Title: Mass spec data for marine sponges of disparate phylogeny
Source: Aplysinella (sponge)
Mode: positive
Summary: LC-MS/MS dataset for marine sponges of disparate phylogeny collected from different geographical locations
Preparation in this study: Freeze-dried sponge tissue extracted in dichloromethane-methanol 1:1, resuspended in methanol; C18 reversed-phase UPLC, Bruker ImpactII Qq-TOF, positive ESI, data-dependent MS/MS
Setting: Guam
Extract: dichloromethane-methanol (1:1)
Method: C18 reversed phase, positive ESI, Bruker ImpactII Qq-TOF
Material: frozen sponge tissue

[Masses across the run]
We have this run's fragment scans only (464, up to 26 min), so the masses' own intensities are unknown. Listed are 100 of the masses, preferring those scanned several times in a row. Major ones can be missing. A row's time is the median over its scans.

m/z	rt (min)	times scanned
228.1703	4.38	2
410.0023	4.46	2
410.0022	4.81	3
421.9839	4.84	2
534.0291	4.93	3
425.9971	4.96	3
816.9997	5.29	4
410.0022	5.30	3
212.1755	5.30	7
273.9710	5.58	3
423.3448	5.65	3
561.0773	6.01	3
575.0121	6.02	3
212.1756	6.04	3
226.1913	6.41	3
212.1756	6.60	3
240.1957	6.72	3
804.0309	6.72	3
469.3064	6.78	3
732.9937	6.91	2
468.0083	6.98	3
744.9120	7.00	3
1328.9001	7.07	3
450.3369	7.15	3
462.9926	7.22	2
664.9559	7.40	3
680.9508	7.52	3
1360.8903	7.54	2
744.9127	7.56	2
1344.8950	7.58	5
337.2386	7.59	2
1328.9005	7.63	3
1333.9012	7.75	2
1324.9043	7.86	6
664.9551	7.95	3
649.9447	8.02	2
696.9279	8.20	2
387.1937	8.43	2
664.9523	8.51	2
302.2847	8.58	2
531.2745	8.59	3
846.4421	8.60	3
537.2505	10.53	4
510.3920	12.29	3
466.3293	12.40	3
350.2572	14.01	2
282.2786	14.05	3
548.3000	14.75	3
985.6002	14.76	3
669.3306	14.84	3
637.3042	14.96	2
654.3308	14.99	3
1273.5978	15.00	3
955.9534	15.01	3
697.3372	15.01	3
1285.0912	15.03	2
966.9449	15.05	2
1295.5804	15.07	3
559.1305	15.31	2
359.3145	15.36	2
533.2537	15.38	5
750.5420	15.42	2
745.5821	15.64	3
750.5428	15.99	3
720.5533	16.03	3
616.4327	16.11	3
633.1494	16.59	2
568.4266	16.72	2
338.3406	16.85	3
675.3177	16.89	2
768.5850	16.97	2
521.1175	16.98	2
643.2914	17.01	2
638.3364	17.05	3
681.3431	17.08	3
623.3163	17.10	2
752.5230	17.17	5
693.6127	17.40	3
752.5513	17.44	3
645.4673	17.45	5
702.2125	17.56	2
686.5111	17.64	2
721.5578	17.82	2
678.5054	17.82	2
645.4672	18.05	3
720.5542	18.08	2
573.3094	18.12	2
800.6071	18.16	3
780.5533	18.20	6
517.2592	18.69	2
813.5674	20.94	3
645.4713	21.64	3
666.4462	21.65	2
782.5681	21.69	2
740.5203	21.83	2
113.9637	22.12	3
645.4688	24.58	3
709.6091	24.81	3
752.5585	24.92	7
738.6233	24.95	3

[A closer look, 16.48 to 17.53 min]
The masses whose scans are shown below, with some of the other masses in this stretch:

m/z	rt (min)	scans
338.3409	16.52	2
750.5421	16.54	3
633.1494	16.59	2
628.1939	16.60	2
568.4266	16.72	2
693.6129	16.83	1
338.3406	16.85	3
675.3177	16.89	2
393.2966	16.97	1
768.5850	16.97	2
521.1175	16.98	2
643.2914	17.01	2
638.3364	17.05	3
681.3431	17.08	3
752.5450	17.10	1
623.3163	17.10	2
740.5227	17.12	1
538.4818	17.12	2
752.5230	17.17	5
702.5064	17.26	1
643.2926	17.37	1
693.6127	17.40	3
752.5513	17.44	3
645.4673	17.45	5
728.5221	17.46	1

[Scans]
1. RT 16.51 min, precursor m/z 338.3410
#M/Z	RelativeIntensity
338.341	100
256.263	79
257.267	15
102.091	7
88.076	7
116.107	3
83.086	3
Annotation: Likely N-cyclohexylhexadecanamide, CCCCCCCCCCCCCCCC(=O)NC1CCCCC1 or a close isomer (C22H43NO, [M+H]+). Class: Fatty Acyls.
Peak assignments:
- 338.341: precursor
- 256.263: C16H34NO+
- 102.091: C5H12NO+
- 88.076: C4H10NO+

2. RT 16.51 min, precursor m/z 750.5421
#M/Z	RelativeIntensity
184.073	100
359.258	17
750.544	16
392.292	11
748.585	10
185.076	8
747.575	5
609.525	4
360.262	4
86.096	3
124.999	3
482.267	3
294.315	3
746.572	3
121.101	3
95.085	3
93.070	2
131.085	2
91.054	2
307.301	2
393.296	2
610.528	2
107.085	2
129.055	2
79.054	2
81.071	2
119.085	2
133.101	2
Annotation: Best ion formula, uncertain: C43H77NO7P+. Class: Glycerophospholipids.
Peak assignments:
- 750.544: precursor
- 609.525: C41H69O3+
- 359.258: C23H35O3+
- 184.073: C5H15NO4P+

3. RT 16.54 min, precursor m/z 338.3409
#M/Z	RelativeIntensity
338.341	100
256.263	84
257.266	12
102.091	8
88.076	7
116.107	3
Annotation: Likely N-cyclohexylhexadecanamide, CCCCCCCCCCCCCCCC(=O)NC1CCCCC1 or a close isomer (C22H43NO, [M+H]+). Class: Fatty Acyls.
Peak assignments:
- 338.341: precursor
- 256.263: C16H34NO+
- 116.107: C6H14NO+
- 102.091: C5H12NO+
- 88.076: C4H10NO+

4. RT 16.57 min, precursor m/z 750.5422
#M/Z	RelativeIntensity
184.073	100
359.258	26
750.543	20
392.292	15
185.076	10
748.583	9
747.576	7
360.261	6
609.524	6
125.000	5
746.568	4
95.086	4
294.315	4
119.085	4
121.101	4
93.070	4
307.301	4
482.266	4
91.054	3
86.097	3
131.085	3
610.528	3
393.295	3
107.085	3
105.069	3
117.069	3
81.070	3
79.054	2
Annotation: Best ion formula, uncertain: C43H77NO7P+. Class: Glycerophospholipids.
Peak assignments:
- 750.543: precursor
- 609.524: C41H69O3+
- 359.258: C23H35O3+
- 294.315: C20H40N+
- 184.073: C5H15NO4P+
- 125.000: C2H6O4P+
- 95.086: C7H11+

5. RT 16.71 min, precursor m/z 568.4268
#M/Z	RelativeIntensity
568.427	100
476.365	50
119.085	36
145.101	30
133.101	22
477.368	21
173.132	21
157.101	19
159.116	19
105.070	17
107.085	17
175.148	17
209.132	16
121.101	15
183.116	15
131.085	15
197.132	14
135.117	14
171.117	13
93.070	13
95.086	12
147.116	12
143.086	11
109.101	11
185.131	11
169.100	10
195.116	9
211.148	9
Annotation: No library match. Candidate ion formulas, none certain: C36H59NO2P+, score 0.09. Low-mass fragments fit 171.117 C13H15+, 157.101 C12H13+, 145.101 C11H13+, 143.086 C11H11+, 135.117 C10H15+, 133.101 C10H13+, 131.085 C10H11+, 121.101 C9H13+, 119.085 C9H11+, 109.101 C8H13+, 107.085 C8H11+, 105.070 C8H9+, 95.086 C7H11+, 93.070 C7H9+.

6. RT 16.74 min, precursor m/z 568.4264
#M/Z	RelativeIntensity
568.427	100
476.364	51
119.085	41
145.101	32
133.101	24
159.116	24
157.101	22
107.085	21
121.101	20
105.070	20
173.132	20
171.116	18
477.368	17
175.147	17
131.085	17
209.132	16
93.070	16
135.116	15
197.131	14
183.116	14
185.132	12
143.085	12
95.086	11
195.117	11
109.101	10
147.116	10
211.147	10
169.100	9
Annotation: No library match. Candidate ion formulas, none certain: C36H59NO2P+, score 0.09. Low-mass fragments fit 147.116 C11H15+, 145.101 C11H13+, 143.085 C11H11+, 133.101 C10H13+, 119.085 C9H11+, 109.101 C8H13+, 107.085 C8H11+, 105.070 C8H9+, 95.086 C7H11+, 93.070 C7H9+.

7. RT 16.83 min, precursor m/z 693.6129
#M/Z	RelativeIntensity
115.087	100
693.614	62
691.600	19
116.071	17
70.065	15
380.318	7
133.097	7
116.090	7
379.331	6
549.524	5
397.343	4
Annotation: Ion C42H81N2O5+, likely [M+H]+ of C42H80N2O5; structure open. Class: Carboxylic acids and derivatives.
Peak assignments:
- 693.614: precursor
- 549.524: C36H69O3+
- 397.343: C23H45N2O3+
- 380.318: C23H42NO3+
- 379.331: C23H43N2O2+
- 133.097: C5H13N2O2+
- 116.071: C5H10NO2+
- 115.087: C5H11N2O+
- 70.065: C4H8N+
Structure candidates for C42H80N2O5 [M+H]+, most likely first:
- CCCCCCCCCCCCCCCC(CC(=O)NC(CCCN)C(=O)O)OC(=O)CCCCCCCCCC1CC1CCCCCC, p=0.24
- CCCCCCCCCC=CCCCCCCCC(=O)OC(CCCCCCCCC)CCCCCCCC(=O)NC(CCCN)C(=O)O, p=0.03
- CCCCCCCCC=CCCCCCCCCC(=O)OC(CCCCCCCCCCCCCCC)CC(=O)NC(CCCN)C(=O)O (in silico), p=0.03
- something else, p=0.70

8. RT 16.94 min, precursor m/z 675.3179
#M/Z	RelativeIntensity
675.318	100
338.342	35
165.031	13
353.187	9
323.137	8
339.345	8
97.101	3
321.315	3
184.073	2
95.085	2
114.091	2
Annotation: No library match. No formula scored well. Low-mass fragments fit 97.101 C7H13+, 95.085 C7H11+.

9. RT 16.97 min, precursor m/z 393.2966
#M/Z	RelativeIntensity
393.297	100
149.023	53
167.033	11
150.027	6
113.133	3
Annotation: Ion C22H42NaO4+, likely [M+Na]+ of C22H42O4; structure open.

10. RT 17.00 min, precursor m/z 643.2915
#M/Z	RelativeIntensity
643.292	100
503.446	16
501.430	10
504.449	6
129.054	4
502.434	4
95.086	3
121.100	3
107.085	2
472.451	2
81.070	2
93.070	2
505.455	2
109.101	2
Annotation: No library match. No formula scored well. Low-mass fragments fit 109.101 C8H13+, 95.086 C7H11+, 93.070 C7H9+, 81.070 C6H9+.

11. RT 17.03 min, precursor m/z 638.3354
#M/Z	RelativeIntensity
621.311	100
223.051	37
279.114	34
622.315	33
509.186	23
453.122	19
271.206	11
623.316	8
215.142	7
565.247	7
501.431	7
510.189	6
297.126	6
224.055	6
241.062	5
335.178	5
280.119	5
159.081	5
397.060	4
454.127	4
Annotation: Best ion formula, uncertain: C33H54NO7P2+.
Peak assignments:
- 621.311: C33H51O7P2+
- 565.247: C29H43O7P2+
- 509.186: C25H35O7P2+
- 453.122: C21H27O7P2+
- 397.060: C17H19O7P2+
- 271.206: C19H27O+
- 241.062: C11H14O4P+
- 223.051: C11H12O3P+
- 215.142: C15H19O+
- 159.081: C11H11O+
Structure candidates for C33H50O7P2 [M+NH4]+, most likely first:
- CC(C)(C)c1ccc(OP2OCC3(CO2)COP(=O)(Oc2ccc(C(C)(C)C)cc2C(C)(C)C)OC3)c(C(C)(C)C)c1, p=0.45
- something else, p=0.55

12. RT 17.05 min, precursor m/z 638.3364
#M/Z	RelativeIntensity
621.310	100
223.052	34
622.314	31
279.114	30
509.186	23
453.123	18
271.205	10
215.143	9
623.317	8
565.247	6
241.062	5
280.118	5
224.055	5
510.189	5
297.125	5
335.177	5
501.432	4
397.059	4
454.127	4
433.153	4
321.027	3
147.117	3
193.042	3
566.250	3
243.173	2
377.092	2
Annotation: Best ion formula, uncertain: C33H54NO7P2+.
Peak assignments:
- 621.310: C33H51O7P2+
- 565.247: C29H43O7P2+
- 509.186: C25H35O7P2+
- 453.123: C21H27O7P2+
- 397.059: C17H19O7P2+
- 297.125: C15H22O4P+
- 271.205: C19H27O+
- 241.062: C11H14O4P+
- 223.052: C11H12O3P+
- 215.143: C15H19O+
Structure candidates for C33H50O7P2 [M+NH4]+, most likely first:
- CC(C)(C)c1ccc(OP2OCC3(CO2)COP(=O)(Oc2ccc(C(C)(C)C)cc2C(C)(C)C)OC3)c(C(C)(C)C)c1, p=0.45
- something else, p=0.55

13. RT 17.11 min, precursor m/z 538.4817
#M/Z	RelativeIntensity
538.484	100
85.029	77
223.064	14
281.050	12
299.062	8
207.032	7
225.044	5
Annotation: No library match. Candidate ion formulas, none certain: C33H64NO4+, score 0.32. Low-mass fragments fit 85.029 C4H5O2+.

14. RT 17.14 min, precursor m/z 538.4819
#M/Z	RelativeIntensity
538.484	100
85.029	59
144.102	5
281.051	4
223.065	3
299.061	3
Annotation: Best ion formula, uncertain: C33H64NO4+. Class: Fatty Acyls.
Peak assignments:
- 538.484: precursor
- 144.102: C7H14NO2+
- 85.029: C4H5O2+

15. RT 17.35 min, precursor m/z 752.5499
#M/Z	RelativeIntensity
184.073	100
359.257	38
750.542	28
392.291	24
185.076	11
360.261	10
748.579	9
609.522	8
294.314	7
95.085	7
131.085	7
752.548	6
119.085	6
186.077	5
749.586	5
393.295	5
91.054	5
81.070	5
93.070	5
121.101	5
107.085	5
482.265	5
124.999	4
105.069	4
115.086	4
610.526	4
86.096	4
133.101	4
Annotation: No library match. No formula scored well. Low-mass fragments fit 119.085 C9H11+, 95.085 C7H11+.

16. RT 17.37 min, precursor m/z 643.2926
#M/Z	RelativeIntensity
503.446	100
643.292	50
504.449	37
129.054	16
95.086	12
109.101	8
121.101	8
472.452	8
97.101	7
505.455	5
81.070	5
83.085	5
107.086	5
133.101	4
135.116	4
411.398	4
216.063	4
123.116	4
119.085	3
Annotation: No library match. No formula scored well. Low-mass fragments fit 121.101 C9H13+, 97.101 C7H13+, 95.086 C7H11+, 81.070 C6H9+.

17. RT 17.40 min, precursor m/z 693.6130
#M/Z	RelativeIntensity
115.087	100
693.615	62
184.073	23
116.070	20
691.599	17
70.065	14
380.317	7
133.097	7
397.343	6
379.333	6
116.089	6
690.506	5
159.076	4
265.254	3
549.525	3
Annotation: Ion C42H81N2O5+, likely [M+H]+ of C42H80N2O5; structure open. Class: Carboxylic acids and derivatives.
Peak assignments:
- 693.615: precursor
- 397.343: C23H45N2O3+
- 380.317: C23H42NO3+
- 159.076: C6H11N2O3+
- 133.097: C5H13N2O2+
- 116.070: C5H10NO2+
- 115.087: C5H11N2O+
- 70.065: C4H8N+
Structure candidates for C42H80N2O5 [M+H]+, most likely first:
- CCCCCCCCCCCCCCCC(CC(=O)NC(CCCN)C(=O)O)OC(=O)CCCCCCCCCC1CC1CCCCCC, p=0.24
- CCCCCCCCCC=CCCCCCCCC(=O)OC(CCCCCCCCC)CCCCCCCC(=O)NC(CCCN)C(=O)O, p=0.03
- CCCCCCCCC=CCCCCCCCCC(=O)OC(CCCCCCCCCCCCCCC)CC(=O)NC(CCCN)C(=O)O (in silico), p=0.03
- something else, p=0.70

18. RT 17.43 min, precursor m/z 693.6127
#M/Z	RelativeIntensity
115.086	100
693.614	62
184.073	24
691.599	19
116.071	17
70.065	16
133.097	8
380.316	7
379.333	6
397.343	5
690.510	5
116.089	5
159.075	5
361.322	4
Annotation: Ion C42H81N2O5+, likely [M+H]+ of C42H80N2O5; structure open. Class: Carboxylic acids and derivatives.
Peak assignments:
- 693.614: precursor
- 397.343: C23H45N2O3+
- 380.316: C23H42NO3+
- 159.075: C6H11N2O3+
- 133.097: C5H13N2O2+
- 116.071: C5H10NO2+
- 115.086: C5H11N2O+
- 70.065: C4H8N+
Structure candidates for C42H80N2O5 [M+H]+, most likely first:
- CCCCCCCCCCCCCCCC(CC(=O)NC(CCCN)C(=O)O)OC(=O)CCCCCCCCCC1CC1CCCCCC, p=0.24
- CCCCCCCCCC=CCCCCCCCC(=O)OC(CCCCCCCCC)CCCCCCCC(=O)NC(CCCN)C(=O)O, p=0.03
- CCCCCCCCC=CCCCCCCCCC(=O)OC(CCCCCCCCCCCCCCC)CC(=O)NC(CCCN)C(=O)O (in silico), p=0.03
- something else, p=0.70

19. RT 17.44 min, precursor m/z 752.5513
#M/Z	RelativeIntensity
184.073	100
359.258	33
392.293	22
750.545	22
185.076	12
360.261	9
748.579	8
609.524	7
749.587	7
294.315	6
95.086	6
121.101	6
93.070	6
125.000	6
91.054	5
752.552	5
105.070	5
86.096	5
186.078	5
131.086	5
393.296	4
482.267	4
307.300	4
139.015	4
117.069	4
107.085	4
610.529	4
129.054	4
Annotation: Ion formula C43H79NO7P+; adduct and structure open. Class: Glycerophospholipids. A better scan would help confirm this.
Peak assignments:
- 752.552: precursor
- 482.267: C25H41NO6P+
- 359.258: C23H35O3+
- 307.300: C21H39O+
- 294.315: C20H40N+
- 184.073: C5H15NO4P+
- 139.015: C3H8O4P+
- 131.086: C10H11+
- 125.000: C2H6O4P+
- 121.101: C9H13+
- 117.069: C9H9+
- 105.070: C8H9+
- 95.086: C7H11+
- 93.070: C7H9+
- 91.054: C7H7+
- 86.096: C5H12N+

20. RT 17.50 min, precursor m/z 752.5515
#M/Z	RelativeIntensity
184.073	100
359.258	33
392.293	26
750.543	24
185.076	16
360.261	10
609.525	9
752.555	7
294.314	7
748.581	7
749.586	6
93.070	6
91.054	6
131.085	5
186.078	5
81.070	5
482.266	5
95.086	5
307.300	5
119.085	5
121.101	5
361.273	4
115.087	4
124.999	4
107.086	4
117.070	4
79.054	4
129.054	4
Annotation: Best ion formula, uncertain: C43H79NO7P+. A better scan would help confirm this.
Peak assignments:
- 752.555: precursor
- 482.266: C25H41NO6P+
- 361.273: C23H37O3+
- 359.258: C23H35O3+
- 307.300: C21H39O+
- 294.314: C20H40N+
- 184.073: C5H15NO4P+
- 131.085: C10H11+
- 121.101: C9H13+
- 119.085: C9H11+
- 95.086: C7H11+
- 93.070: C7H9+
- 91.054: C7H7+
- 81.070: C6H9+

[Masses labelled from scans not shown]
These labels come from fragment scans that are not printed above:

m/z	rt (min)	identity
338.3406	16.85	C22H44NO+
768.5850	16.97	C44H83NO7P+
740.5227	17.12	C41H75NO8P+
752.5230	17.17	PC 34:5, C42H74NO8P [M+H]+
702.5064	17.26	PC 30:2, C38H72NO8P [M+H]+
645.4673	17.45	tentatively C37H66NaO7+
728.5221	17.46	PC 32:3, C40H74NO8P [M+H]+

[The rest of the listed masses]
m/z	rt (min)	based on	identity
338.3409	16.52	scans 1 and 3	likely N-cyclohexylhexadecanamide or an isomer, C22H43NO [M+H]+, usually a lab contaminant
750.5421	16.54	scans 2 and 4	tentatively C43H77NO7P+
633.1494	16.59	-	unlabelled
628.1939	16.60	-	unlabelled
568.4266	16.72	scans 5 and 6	unlabelled
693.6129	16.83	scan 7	probably C42H80N2O5 [M+H]+
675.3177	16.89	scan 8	unlabelled
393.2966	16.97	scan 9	probably C22H42O4 [M+Na]+
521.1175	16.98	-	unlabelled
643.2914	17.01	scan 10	unlabelled
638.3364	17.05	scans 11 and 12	tentatively C33H54NO7P2+
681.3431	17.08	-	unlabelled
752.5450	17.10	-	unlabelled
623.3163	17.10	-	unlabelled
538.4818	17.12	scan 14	tentatively C33H64NO4+
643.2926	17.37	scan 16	unlabelled
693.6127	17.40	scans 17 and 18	probably C42H80N2O5 [M+H]+
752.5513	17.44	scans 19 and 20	probably C43H79NO7P+